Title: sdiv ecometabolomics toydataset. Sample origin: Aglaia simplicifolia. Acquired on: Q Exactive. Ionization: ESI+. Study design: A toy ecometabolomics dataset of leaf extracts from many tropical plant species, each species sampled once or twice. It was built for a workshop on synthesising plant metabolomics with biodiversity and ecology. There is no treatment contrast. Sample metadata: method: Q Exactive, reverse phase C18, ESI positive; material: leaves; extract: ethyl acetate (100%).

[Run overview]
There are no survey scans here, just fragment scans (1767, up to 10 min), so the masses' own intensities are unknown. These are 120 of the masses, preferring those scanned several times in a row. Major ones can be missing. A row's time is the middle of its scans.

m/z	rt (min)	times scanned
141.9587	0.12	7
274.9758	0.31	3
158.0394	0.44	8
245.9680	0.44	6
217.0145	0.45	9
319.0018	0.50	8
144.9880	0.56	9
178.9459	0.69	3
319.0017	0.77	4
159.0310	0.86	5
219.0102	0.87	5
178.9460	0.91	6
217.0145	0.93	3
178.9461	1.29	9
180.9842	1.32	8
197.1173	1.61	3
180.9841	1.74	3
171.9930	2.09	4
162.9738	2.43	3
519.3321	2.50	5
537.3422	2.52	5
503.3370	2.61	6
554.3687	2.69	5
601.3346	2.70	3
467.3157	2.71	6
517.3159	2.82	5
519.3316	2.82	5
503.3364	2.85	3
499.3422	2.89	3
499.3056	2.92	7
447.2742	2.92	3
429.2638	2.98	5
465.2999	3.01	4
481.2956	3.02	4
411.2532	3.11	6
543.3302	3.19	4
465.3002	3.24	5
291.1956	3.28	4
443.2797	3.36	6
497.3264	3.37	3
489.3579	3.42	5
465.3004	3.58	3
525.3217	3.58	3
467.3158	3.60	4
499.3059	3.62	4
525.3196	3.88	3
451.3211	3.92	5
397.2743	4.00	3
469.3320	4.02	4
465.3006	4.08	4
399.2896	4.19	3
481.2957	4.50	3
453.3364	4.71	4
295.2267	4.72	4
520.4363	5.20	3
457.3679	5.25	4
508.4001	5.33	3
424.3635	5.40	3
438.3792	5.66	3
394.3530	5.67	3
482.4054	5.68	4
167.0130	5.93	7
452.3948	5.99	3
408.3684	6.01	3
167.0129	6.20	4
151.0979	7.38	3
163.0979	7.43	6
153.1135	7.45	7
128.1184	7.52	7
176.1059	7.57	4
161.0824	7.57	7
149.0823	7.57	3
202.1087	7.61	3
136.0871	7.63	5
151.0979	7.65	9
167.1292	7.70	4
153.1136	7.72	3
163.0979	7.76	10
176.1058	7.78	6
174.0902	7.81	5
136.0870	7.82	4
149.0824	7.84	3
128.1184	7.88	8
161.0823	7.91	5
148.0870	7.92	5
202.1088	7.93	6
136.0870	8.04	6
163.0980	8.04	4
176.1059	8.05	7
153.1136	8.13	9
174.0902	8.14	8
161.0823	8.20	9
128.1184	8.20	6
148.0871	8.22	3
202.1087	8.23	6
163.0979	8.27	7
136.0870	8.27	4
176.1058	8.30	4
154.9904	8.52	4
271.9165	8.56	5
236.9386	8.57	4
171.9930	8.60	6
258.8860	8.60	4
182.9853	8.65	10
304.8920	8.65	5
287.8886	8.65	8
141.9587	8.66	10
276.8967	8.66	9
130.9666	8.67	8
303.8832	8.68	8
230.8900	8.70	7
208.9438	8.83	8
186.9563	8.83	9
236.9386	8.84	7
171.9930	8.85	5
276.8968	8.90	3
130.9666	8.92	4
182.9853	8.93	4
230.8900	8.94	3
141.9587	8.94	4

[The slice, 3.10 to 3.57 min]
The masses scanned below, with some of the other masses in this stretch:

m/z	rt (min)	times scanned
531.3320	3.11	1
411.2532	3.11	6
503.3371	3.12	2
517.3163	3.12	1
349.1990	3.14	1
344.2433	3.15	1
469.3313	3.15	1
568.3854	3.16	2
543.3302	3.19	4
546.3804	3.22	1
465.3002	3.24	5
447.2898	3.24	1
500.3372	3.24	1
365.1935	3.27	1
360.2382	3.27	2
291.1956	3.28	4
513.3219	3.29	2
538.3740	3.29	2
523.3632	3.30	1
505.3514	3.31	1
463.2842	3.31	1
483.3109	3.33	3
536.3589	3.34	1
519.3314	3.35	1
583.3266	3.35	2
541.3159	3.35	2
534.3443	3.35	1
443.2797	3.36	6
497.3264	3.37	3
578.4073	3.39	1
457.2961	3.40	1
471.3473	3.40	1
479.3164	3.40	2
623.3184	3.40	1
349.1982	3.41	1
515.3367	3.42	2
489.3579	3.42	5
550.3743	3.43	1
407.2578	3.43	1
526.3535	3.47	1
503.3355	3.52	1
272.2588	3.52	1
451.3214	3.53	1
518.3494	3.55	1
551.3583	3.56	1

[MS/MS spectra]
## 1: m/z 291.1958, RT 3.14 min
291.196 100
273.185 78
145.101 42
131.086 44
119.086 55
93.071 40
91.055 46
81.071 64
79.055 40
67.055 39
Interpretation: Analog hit: FA 18:2;O3 | [M+H-2H2O]+ | delta -2.0157 | -H2. That gives C18H27O3+. The scaffold is a hypothesis.
Assigned peaks: 291.196: C18H27O3+ (precursor); 273.185: C18H25O2+ loss of H2O; 145.101: C11H13+; 131.086: C10H11+; 119.086: C9H11+; 93.071: C7H9+; 91.055: C7H7+; 81.071: C6H9+; 79.055: C6H7+; 67.055: C5H7+

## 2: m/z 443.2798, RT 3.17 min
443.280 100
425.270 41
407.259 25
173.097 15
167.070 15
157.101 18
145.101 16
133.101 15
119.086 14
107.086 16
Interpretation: Composition C27H39O5+; not identified further. Confidence 0.99.
Assigned peaks: 443.280: C27H39O5+ (precursor); 425.270: C27H37O4+ loss of H2O; 407.259: C27H35O3+ loss of 2 H2O; 173.097: C12H13O+; 167.070: C9H11O3+; 157.101: C12H13+; 145.101: C11H13+; 119.086: C9H11+; 107.086: C8H11+

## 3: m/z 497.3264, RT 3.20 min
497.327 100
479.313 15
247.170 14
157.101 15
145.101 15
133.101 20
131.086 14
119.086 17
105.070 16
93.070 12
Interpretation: Composition C31H45O5+; not identified further. Confidence 0.93.
Assigned peaks: 497.327: C31H45O5+ (precursor); 247.170: C16H23O2+; 157.101: C12H13+; 145.101: C11H13+; 131.086: C10H11+; 119.086: C9H11+; 105.070: C8H9+; 93.070: C7H9+

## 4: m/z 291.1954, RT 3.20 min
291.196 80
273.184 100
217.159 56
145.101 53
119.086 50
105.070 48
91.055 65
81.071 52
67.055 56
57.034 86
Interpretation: Composition C18H27O3+; not identified further. Confidence 1.00.
Assigned peaks: 291.196: C18H27O3+ (precursor); 217.159: C15H21O+ loss of C3H6O2; 145.101: C11H13+; 119.086: C9H11+; 105.070: C8H9+; 91.055: C7H7+; 81.071: C6H9+; 67.055: C5H7+; 57.034: C3H5O+

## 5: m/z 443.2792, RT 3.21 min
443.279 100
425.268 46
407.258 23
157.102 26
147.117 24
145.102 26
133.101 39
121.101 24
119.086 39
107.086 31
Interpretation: Composition C27H39O5+; not identified further. Confidence 1.00.
Assigned peaks: 443.279: C27H39O5+ (precursor); 407.258: C27H35O3+ loss of 2 H2O; 157.102: C12H13+; 147.117: C11H15+; 145.102: C11H13+; 121.101: C9H13+; 119.086: C9H11+; 107.086: C8H11+

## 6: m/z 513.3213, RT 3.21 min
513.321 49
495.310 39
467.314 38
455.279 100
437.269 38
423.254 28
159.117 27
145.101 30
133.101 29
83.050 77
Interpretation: Composition C31H45O6+; not identified further. Confidence 0.95.
Assigned peaks: 513.321: C31H45O6+ (precursor); 495.310: C31H43O5+ loss of H2O; 455.279: C28H39O5+ loss of C3H6O; 437.269: C28H37O4+ loss of C3H8O2; 423.254: C27H35O4+ loss of C4H10O2; 159.117: C12H15+; 145.101: C11H13+; 83.050: C5H7O+

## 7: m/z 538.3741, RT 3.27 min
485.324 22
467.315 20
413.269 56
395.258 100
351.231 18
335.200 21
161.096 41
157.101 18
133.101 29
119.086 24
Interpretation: Likely formula C30H48O7 ([M+NH4]+, ion C30H52NO7+).

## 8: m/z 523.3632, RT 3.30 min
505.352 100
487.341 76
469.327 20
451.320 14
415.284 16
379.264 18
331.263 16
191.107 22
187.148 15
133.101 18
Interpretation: Likely formula C30H50O7 ([M+H]+, ion C30H51O7+). Confidence 0.72.
Assigned peaks: 505.352: C30H49O6+ loss of H2O; 191.107: C12H15O2+; 187.148: C14H19+

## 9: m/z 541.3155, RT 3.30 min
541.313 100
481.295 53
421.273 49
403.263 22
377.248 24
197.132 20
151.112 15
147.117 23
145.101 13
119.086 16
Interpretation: Precursor loses C2H4O2 to 481.295. By mass alone: 147.117 C11H15+, 145.101 C11H13+, 119.086 C9H11+.

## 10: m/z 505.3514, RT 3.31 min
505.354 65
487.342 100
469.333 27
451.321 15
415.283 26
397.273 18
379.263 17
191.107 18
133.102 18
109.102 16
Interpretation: Appears at about the same time as scan 8, and the two masses fit one molecule, C30H50O7, as [M+H]+ there and [M+H-H2O]+ here. That would make the ion C30H49O6+.
Chance of each structure for C30H48O6 [M+H]+: CC(CC(O)C(O)C(C)(C)O)C1(O)CCC2(C)C1=CC(=O)C1C3(C)CCC(=O)C(C)(C)C3CCC12C: 7%; 16-Oxoalisol A, CC(CC(O)C(O)C(C)(C)O)C1=C2CC(O)C3C4(C)CCC(=O)C(C)(C)C4CCC3(C)C2(C)CC1=O: 5%; none of these: 88%
Assigned peaks: 505.354: C30H49O6+ (precursor); 487.342: C30H47O5+ loss of H2O; 469.333: C30H45O4+ loss of 2 H2O; 451.321: C30H43O3+ loss of 3 H2O; 191.107: C12H15O2+; 109.102: C8H13+

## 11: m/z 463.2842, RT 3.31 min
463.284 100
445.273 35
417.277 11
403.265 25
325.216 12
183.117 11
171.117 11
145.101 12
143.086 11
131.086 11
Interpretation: Best ion formula, uncertain: C30H39O4+. Confidence 0.86.
Assigned peaks: 463.284: C30H39O4+ (precursor); 445.273: C30H37O3+ loss of H2O; 403.265: C28H35O2+ loss of C2H4O2; 183.117: C14H15+; 171.117: C13H15+; 145.101: C11H13+; 143.086: C11H11+; 131.086: C10H11+

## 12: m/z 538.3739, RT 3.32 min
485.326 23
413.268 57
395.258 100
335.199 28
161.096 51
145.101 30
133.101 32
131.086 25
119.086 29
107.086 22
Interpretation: Likely formula C30H48O7 ([M+NH4]+, ion C30H52NO7+). Confidence 0.97.
Assigned peaks: 485.326: C30H45O5+ loss of 2 H2O + NH3; 161.096: C11H13O+; 145.101: C11H13+; 131.086: C10H11+; 119.086: C9H11+; 107.086: C8H11+

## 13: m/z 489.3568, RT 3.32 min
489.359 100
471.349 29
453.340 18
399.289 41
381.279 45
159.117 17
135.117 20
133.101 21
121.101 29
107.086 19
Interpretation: Composition C30H49O5+; not identified further. Confidence 1.00.
Assigned peaks: 489.359: C30H49O5+ (precursor); 471.349: C30H47O4+ loss of H2O; 399.289: C26H39O3+ loss of C4H10O2; 159.117: C12H15+; 135.117: C10H15+; 121.101: C9H13+; 107.086: C8H11+

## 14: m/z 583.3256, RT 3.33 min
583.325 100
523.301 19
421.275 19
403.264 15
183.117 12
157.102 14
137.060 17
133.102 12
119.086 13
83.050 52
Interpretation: Composition C34H47O8+; not identified further. Confidence 0.98.
Assigned peaks: 583.325: C34H47O8+ (precursor); 421.275: C28H37O3+; 403.264: C28H35O2+; 183.117: C14H15+; 157.102: C12H13+; 137.060: C8H9O2+; 119.086: C9H11+; 83.050: C5H7O+

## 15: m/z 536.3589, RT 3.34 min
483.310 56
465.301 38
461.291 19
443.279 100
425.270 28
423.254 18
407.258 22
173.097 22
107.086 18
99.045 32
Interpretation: Best ion formula, uncertain: C30H50NO7+. Confidence 0.84.
Assigned peaks: 483.310: C30H43O5+ loss of 2 H2O + NH3; 465.301: C30H41O4+; 461.291: C27H41O6+ loss of C3H9NO; 443.279: C27H39O5+; 425.270: C27H37O4+; 423.254: C27H35O4+; 407.258: C27H35O3+; 173.097: C12H13O+; 107.086: C8H11+; 99.045: C5H7O2+

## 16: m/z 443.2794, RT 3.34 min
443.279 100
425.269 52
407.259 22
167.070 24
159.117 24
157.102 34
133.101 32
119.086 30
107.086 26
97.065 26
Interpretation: Composition C27H39O5+; not identified further. Confidence 1.00.
Assigned peaks: 443.279: C27H39O5+ (precursor); 425.269: C27H37O4+ loss of H2O; 407.259: C27H35O3+ loss of 2 H2O; 167.070: C9H11O3+; 159.117: C12H15+; 157.102: C12H13+; 119.086: C9H11+; 107.086: C8H11+; 97.065: C6H9O+

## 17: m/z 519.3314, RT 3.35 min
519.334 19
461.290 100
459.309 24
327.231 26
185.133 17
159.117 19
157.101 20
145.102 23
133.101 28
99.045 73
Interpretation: Best ion formula, uncertain: C30H47O7+. Confidence 0.81.
Assigned peaks: 519.334: C30H47O7+ (precursor); 461.290: C27H41O6+ loss of C3H6O; 185.133: C14H17+; 159.117: C12H15+; 157.101: C12H13+; 145.102: C11H13+; 99.045: C5H7O2+

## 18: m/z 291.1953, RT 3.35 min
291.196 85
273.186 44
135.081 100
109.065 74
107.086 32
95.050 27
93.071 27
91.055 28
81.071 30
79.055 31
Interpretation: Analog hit: FA 18:3;O2 | [M+H-H2O]+ | delta -2.0157 | -H2. Ion formula C18H27O3+. Treat the relationship as a lead only.
Assigned peaks: 291.196: C18H27O3+ (precursor); 273.186: C18H25O2+ loss of H2O; 135.081: C9H11O+; 109.065: C7H9O+; 107.086: C8H11+; 95.050: C6H7O+; 93.071: C7H9+; 91.055: C7H7+; 81.071: C6H9+; 79.055: C6H7+

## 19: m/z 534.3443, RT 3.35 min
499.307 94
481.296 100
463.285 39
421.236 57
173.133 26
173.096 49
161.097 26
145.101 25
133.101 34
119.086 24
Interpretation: Precursor loses H2O + NH3 to 499.307. By mass alone: 173.133 C13H17+, 145.101 C11H13+, 119.086 C9H11+.

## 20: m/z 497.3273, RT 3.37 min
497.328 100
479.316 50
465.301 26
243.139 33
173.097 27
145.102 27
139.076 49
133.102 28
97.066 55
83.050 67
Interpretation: Composition C31H45O5+; not identified further. Confidence 1.00.
Assigned peaks: 497.328: C31H45O5+ (precursor); 479.316: C31H43O4+ loss of H2O; 465.301: C30H41O4+ loss of CH4O; 243.139: C16H19O2+; 173.097: C12H13O+; 145.102: C11H13+; 139.076: C8H11O2+; 97.066: C6H9O+; 83.050: C5H7O+

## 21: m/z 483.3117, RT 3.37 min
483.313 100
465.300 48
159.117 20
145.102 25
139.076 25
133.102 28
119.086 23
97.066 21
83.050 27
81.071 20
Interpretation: Composition C30H43O5+; not identified further. Confidence 0.99.
Assigned peaks: 483.313: C30H43O5+ (precursor); 465.300: C30H41O4+ loss of H2O; 159.117: C12H15+; 145.102: C11H13+; 139.076: C8H11O2+; 119.086: C9H11+; 97.066: C6H9O+; 83.050: C5H7O+; 81.071: C6H9+

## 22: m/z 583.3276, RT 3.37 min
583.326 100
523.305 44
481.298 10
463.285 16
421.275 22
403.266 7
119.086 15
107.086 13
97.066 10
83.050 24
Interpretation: Composition C34H47O8+; not identified further. Confidence 0.98.
Assigned peaks: 583.326: C34H47O8+ (precursor); 523.305: C32H43O6+ loss of C2H4O2; 481.298: C30H41O5+; 463.285: C30H39O4+; 421.275: C28H37O3+; 403.266: C28H35O2+; 119.086: C9H11+; 107.086: C8H11+; 97.066: C6H9O+; 83.050: C5H7O+

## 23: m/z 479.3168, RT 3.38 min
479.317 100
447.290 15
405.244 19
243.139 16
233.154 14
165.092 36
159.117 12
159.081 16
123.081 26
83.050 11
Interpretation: Best ion formula, uncertain: C31H43O4+. Confidence 0.78.
Assigned peaks: 479.317: C31H43O4+ (precursor); 447.290: C30H39O3+ loss of CH4O; 405.244: C27H33O3+ loss of C4H10O; 243.139: C16H19O2+; 233.154: C15H21O2+; 165.092: C10H13O2+; 159.117: C12H15+; 159.081: C11H11O+; 123.081: C8H11O+; 83.050: C5H7O+

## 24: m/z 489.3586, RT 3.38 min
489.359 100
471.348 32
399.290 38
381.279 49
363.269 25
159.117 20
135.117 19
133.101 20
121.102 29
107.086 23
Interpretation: Composition C30H49O5+; not identified further. Confidence 1.00.
Assigned peaks: 489.359: C30H49O5+ (precursor); 471.348: C30H47O4+ loss of H2O; 399.290: C26H39O3+ loss of C4H10O2; 159.117: C12H15+; 135.117: C10H15+; 121.102: C9H13+; 107.086: C8H11+

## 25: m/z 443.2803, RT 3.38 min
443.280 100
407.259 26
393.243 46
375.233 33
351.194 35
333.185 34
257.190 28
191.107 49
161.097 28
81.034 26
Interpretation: Composition C27H39O5+; not identified further. Confidence 0.96.
Assigned peaks: 443.280: C27H39O5+ (precursor); 407.259: C27H35O3+ loss of 2 H2O; 393.243: C26H33O3+; 375.233: C26H31O2+; 257.190: C18H25O+; 191.107: C12H15O2+; 161.097: C11H13O+; 81.034: C5H5O+

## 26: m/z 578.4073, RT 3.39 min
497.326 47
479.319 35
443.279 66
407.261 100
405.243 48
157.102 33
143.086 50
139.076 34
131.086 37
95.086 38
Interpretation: By mass alone: 157.102 C12H13+, 143.086 C11H11+, 139.076 C8H11O2+, 131.086 C10H11+, 95.086 C7H11+.

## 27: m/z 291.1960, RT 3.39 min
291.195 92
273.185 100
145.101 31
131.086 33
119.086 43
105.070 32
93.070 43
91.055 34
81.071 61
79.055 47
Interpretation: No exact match. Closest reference: FA 18:2;O3 ([M+H-2H2O]+ 293.2111), shifted by -2.0157 (-H2). That gives C18H27O3+. The formula is firmer than the structure.
Assigned peaks: 291.195: C18H27O3+ (precursor); 273.185: C18H25O2+ loss of H2O; 145.101: C11H13+; 131.086: C10H11+; 119.086: C9H11+; 105.070: C8H9+; 93.070: C7H9+; 91.055: C7H7+; 81.071: C6H9+; 79.055: C6H7+

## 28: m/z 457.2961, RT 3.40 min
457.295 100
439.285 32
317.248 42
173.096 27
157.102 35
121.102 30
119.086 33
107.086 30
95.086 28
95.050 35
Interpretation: Composition C28H41O5+; not identified further. Confidence 1.00.
Chance of each structure: Ambruticin, CCC1OC(C(C)=CC(C)C=CC2C(C)C2C=CC2OC(CC(=O)O)CC(O)C2O)CC=C1C as [M+H-H2O]+: 17%; COC(=O)C=CC(C)C1CCC2C3C(C=O)C(C=O)C4CC(C=O)CCC4(C)C3CCC12C as [M+H]+: 4%; none of these: 79%
Assigned peaks: 457.295: C28H41O5+ (precursor); 439.285: C28H39O4+ loss of H2O; 317.248: C21H33O2+; 173.096: C12H13O+; 157.102: C12H13+; 121.102: C9H13+; 119.086: C9H11+; 107.086: C8H11+; 95.086: C7H11+; 95.050: C6H7O+

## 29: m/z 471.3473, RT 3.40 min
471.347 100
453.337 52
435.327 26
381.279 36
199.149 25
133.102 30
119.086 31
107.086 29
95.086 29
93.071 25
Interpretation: Composition C30H47O4+; not identified further. Confidence 1.00.
Assigned peaks: 471.347: C30H47O4+ (precursor); 453.337: C30H45O3+ loss of H2O; 435.327: C30H43O2+ loss of 2 H2O; 381.279: C26H37O2+ loss of C4H10O2; 199.149: C15H19+; 119.086: C9H11+; 107.086: C8H11+; 95.086: C7H11+; 93.071: C7H9+

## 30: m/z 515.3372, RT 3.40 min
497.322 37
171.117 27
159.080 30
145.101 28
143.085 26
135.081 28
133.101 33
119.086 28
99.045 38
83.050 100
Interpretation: Composition C31H47O6+; not identified further. Confidence 0.94.
Assigned peaks: 171.117: C13H15+; 159.080: C11H11O+; 145.101: C11H13+; 143.085: C11H11+; 135.081: C9H11O+; 119.086: C9H11+; 99.045: C5H7O2+; 83.050: C5H7O+

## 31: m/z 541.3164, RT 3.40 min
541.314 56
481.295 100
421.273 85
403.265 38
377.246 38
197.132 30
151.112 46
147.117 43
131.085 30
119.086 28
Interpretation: Candidate ion formulas, none certain: C32H45O7+ 0.80. Assuming C32H45O7+: assigned ions: 481.295 C30H41O5+, 421.273 C28H37O3+, 403.265 C28H35O2+, 151.112 C10H15O+, 147.117 C11H15+, 131.085 C10H11+, 119.086 C9H11+.

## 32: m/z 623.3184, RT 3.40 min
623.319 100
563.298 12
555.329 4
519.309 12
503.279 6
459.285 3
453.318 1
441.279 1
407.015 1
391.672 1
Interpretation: Best ion formula, uncertain: C34H48NaO9+. Confidence 0.82.
Chance of each structure for C34H48O9 [M+Na]+: CC(=O)OC1CC2C(=CCC3C2(C)C(=O)CC2(C)C(C(C)(O)C(=O)C=CC(C)(C)O)C(OC(C)=O)CC32C)C(C)(C)C1=O: 12%; Fabacein, CC(=O)OC1CC2(C)C3CC=C4C(CC(O)C(=O)C4(C)C)C3(C)C(=O)CC2(C)C1C(C)(O)C(=O)C=CC(C)(C)OC(C)=O: 8%; CC(=O)OC1CC2C(=CCC3C2(C)C(=O)CC2(C)C(C(C)(O)C(=O)C=CC(C)(C)OC(C)=O)C(O)CC32C)C(C)(C)C1=O: 3%; none of these: 77%
Assigned peaks: 623.319: C34H48NaO9+ (precursor); 563.298: C32H44NaO7+ loss of C2H4O2; 519.309: C31H44NaO5+; 453.318: C33H41O+

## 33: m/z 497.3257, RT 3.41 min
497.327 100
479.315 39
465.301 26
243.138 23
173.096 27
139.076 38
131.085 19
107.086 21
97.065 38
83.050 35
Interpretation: Composition C31H45O5+; not identified further. Confidence 1.00.
Assigned peaks: 497.327: C31H45O5+ (precursor); 465.301: C30H41O4+ loss of CH4O; 243.138: C16H19O2+; 173.096: C12H13O+; 139.076: C8H11O2+; 131.085: C10H11+; 107.086: C8H11+; 97.065: C6H9O+; 83.050: C5H7O+

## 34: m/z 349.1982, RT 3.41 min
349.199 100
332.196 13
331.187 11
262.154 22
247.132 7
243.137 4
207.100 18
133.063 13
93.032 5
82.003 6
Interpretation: Likely formula C18H30O5 ([M+Na]+, ion C18H30NaO5+). Confidence 0.95.
Assigned peaks: 349.199: C18H30NaO5+ (precursor); 332.196: C18H29NaO4+•; 247.132: C13H20NaO3+; 243.137: C14H20NaO2+; 207.100: C10H16NaO3+; 133.063: C7H10NaO+; 93.032: C4H6NaO+

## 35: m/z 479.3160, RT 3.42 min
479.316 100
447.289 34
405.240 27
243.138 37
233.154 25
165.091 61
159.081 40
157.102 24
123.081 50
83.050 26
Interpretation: Best ion formula, uncertain: C31H43O4+. Confidence 0.78.
Assigned peaks: 479.316: C31H43O4+ (precursor); 447.289: C30H39O3+ loss of CH4O; 243.138: C16H19O2+; 233.154: C15H21O2+; 165.091: C10H13O2+; 159.081: C11H11O+; 157.102: C12H13+; 123.081: C8H11O+; 83.050: C5H7O+

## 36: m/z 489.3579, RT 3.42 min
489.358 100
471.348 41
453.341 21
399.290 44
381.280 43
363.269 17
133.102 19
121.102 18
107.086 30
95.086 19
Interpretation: Composition C30H49O5+; not identified further. Confidence 1.00.
Assigned peaks: 489.358: C30H49O5+ (precursor); 471.348: C30H47O4+ loss of H2O; 399.290: C26H39O3+ loss of C4H10O2; 121.102: C9H13+; 107.086: C8H11+; 95.086: C7H11+

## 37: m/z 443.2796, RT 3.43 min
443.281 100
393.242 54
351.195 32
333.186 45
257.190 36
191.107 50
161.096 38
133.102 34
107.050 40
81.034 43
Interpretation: Composition C27H39O5+; not identified further. Confidence 0.96.
Assigned peaks: 443.281: C27H39O5+ (precursor); 393.242: C26H33O3+; 257.190: C18H25O+; 191.107: C12H15O2+; 161.096: C11H13O+; 107.050: C7H7O+; 81.034: C5H5O+

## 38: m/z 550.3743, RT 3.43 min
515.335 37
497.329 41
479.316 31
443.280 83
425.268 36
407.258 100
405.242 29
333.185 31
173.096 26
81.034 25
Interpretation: Best ion formula, uncertain: C31H52NO7+. Confidence 0.82.
Assigned peaks: 497.329: C31H45O5+ loss of 2 H2O + NH3; 479.316: C31H43O4+; 173.096: C12H13O+; 81.034: C5H5O+

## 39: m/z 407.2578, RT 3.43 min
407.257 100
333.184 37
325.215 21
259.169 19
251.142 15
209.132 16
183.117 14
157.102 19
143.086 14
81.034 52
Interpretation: Best ion formula, uncertain: C27H35O3+. Possibly formed in the source. Confidence 0.85.
Assigned peaks: 407.257: C27H35O3+ (precursor); 259.169: C17H23O2+; 209.132: C16H17+; 183.117: C14H15+; 157.102: C12H13+; 143.086: C11H11+; 81.034: C5H5O+

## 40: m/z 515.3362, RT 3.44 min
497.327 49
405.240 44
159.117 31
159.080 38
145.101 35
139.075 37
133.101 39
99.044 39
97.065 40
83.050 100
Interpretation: Composition C31H47O6+; not identified further. Confidence 0.94.
Assigned peaks: 497.327: C31H45O5+ loss of H2O; 159.117: C12H15+; 159.080: C11H11O+; 145.101: C11H13+; 139.075: C8H11O2+; 99.044: C5H7O2+; 97.065: C6H9O+; 83.050: C5H7O+

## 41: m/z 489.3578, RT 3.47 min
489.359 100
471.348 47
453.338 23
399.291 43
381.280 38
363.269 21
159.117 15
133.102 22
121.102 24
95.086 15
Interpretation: Composition C30H49O5+; not identified further. Confidence 1.00.
Assigned peaks: 489.359: C30H49O5+ (precursor); 471.348: C30H47O4+ loss of H2O; 453.338: C30H45O3+ loss of 2 H2O; 399.291: C26H39O3+ loss of C4H10O2; 159.117: C12H15+; 121.102: C9H13+; 95.086: C7H11+

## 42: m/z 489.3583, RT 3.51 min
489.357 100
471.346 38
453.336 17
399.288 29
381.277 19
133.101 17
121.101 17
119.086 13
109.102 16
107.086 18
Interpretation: Composition C30H49O5+; not identified further. Confidence 1.00.
Assigned peaks: 489.357: C30H49O5+ (precursor); 471.346: C30H47O4+ loss of H2O; 453.336: C30H45O3+ loss of 2 H2O; 121.101: C9H13+; 119.086: C9H11+; 109.102: C8H13+; 107.086: C8H11+

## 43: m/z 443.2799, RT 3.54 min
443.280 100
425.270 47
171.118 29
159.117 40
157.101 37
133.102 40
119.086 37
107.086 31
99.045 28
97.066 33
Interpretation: Composition C27H39O5+; not identified further. Confidence 1.00.
Assigned peaks: 443.280: C27H39O5+ (precursor); 425.270: C27H37O4+ loss of H2O; 171.118: C13H15+; 159.117: C12H15+; 157.101: C12H13+; 119.086: C9H11+; 107.086: C8H11+; 99.045: C5H7O2+; 97.066: C6H9O+

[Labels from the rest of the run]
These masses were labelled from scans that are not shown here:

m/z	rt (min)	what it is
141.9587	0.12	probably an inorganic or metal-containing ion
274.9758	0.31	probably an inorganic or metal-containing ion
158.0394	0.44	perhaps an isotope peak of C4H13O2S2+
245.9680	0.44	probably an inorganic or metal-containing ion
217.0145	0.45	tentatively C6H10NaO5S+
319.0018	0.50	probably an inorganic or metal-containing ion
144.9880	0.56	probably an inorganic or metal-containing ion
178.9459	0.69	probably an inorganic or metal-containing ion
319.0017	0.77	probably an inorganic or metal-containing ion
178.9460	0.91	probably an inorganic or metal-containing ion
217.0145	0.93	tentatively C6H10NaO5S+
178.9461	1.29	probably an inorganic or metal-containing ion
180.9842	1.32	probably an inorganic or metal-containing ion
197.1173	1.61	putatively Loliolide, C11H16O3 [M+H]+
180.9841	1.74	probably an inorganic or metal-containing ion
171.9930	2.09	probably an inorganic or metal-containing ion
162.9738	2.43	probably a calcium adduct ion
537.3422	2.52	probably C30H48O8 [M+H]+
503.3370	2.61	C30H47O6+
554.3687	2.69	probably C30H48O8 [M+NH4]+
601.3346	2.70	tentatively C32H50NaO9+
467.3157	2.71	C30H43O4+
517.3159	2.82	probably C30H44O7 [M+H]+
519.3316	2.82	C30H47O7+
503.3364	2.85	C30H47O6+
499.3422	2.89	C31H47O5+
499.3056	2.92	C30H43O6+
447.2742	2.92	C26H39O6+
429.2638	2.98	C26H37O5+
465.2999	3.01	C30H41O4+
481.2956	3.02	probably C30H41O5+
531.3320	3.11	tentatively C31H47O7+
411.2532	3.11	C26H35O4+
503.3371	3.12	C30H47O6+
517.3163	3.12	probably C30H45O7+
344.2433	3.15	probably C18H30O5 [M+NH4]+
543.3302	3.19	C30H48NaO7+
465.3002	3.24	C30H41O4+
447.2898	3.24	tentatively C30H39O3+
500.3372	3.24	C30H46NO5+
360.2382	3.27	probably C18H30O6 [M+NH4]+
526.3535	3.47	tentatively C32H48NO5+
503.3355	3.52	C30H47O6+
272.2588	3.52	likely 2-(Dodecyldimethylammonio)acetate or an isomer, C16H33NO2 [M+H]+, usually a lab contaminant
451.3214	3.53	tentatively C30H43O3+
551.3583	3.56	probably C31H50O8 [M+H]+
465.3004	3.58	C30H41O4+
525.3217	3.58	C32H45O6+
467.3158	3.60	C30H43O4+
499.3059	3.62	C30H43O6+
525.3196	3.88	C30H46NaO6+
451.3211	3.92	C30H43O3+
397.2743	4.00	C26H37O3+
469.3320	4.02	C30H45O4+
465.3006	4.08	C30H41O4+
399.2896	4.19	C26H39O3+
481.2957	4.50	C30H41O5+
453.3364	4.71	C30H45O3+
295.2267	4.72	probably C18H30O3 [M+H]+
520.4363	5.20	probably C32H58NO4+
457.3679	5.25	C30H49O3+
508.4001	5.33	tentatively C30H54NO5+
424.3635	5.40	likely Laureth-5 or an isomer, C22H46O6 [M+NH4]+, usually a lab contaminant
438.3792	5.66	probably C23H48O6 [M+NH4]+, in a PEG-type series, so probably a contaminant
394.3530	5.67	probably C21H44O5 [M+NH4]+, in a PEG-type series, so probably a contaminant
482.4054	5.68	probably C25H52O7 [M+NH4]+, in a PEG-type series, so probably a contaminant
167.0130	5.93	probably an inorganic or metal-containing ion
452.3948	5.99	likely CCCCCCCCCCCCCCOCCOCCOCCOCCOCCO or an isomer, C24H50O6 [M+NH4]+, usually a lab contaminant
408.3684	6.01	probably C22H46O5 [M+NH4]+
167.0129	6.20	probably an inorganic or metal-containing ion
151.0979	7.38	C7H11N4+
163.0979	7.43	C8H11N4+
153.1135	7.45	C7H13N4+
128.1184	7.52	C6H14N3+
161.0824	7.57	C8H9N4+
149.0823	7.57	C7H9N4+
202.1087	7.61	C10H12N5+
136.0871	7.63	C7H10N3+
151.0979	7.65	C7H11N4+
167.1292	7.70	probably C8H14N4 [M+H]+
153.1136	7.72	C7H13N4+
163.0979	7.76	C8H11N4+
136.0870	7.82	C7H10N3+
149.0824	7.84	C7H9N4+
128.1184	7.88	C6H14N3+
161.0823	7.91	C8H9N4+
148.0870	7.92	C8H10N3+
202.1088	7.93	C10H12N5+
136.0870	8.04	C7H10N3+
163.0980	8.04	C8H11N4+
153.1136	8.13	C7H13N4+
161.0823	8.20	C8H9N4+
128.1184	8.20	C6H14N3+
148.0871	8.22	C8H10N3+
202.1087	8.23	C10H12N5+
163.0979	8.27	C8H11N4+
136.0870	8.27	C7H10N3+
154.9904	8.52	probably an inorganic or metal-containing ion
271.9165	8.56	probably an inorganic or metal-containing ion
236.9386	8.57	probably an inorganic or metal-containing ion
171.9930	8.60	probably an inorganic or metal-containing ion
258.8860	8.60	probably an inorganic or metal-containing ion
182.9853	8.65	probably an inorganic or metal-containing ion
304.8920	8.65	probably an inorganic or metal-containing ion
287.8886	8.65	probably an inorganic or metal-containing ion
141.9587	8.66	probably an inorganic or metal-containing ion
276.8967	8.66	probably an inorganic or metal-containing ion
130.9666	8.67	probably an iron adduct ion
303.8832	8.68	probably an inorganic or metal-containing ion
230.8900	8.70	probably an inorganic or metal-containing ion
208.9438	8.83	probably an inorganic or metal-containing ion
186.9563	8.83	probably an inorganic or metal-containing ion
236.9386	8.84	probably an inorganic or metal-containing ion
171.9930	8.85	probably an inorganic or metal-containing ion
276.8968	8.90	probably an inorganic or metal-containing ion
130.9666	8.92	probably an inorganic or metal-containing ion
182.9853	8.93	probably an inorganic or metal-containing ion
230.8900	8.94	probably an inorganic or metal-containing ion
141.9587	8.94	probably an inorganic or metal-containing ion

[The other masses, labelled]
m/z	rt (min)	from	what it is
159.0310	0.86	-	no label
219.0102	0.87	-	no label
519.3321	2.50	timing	probably [M+H-H2O]+ of the molecule that gives 537.3422 (C30H48O8)
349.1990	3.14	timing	probably [M+Na]+ of the molecule that gives 344.2433 (C18H30O5)
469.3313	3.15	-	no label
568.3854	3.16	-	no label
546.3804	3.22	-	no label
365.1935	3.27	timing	probably [M+Na]+ of the molecule that gives 360.2382 (C18H30O6)
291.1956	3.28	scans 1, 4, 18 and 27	C18H27O3+
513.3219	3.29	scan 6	C31H45O6+
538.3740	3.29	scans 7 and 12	probably C30H48O7 [M+NH4]+
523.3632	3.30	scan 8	probably C30H50O7 [M+H]+
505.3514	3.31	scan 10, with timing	probably [M+H-H2O]+ of the molecule that gives 523.3632 (C30H50O7)
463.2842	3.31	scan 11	tentatively C30H39O4+
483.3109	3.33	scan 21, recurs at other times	C30H43O5+ (perhaps background, or a peak's tail)
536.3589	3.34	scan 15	tentatively C30H50NO7+
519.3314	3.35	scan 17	tentatively C30H47O7+
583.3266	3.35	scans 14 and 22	C34H47O8+
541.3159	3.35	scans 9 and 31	no label
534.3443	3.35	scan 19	no label
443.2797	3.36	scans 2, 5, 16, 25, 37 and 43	C27H39O5+
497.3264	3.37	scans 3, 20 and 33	C31H45O5+
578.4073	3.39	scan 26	no label
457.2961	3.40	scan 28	C28H41O5+
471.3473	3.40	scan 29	C30H47O4+
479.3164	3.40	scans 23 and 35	tentatively C31H43O4+
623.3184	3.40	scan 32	tentatively C34H48NaO9+
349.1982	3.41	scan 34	probably C18H30O5 [M+Na]+
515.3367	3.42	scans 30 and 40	C31H47O6+
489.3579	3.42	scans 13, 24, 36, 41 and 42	C30H49O5+
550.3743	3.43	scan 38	tentatively C31H52NO7+
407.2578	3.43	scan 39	tentatively C27H35O3+
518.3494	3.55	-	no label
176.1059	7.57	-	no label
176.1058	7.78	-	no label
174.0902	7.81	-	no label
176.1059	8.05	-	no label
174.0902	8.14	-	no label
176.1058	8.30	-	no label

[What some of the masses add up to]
- At 2.52 min, 2 masses probably come from one molecule, C30H48O8: 537.3422 [M+H]+ and 519.3321 [M+H-H2O]+.
- At 3.15 min, 2 masses probably come from one molecule, C18H30O5: 344.2433 [M+NH4]+ and 349.1990 [M+Na]+.
- At 3.27 min, 2 masses probably come from one molecule, C18H30O6: 360.2382 [M+NH4]+ and 365.1935 [M+Na]+.
- At 3.30 min, 2 masses probably come from one molecule, C30H50O7: 523.3632 [M+H]+ and 505.3514 [M+H-H2O]+.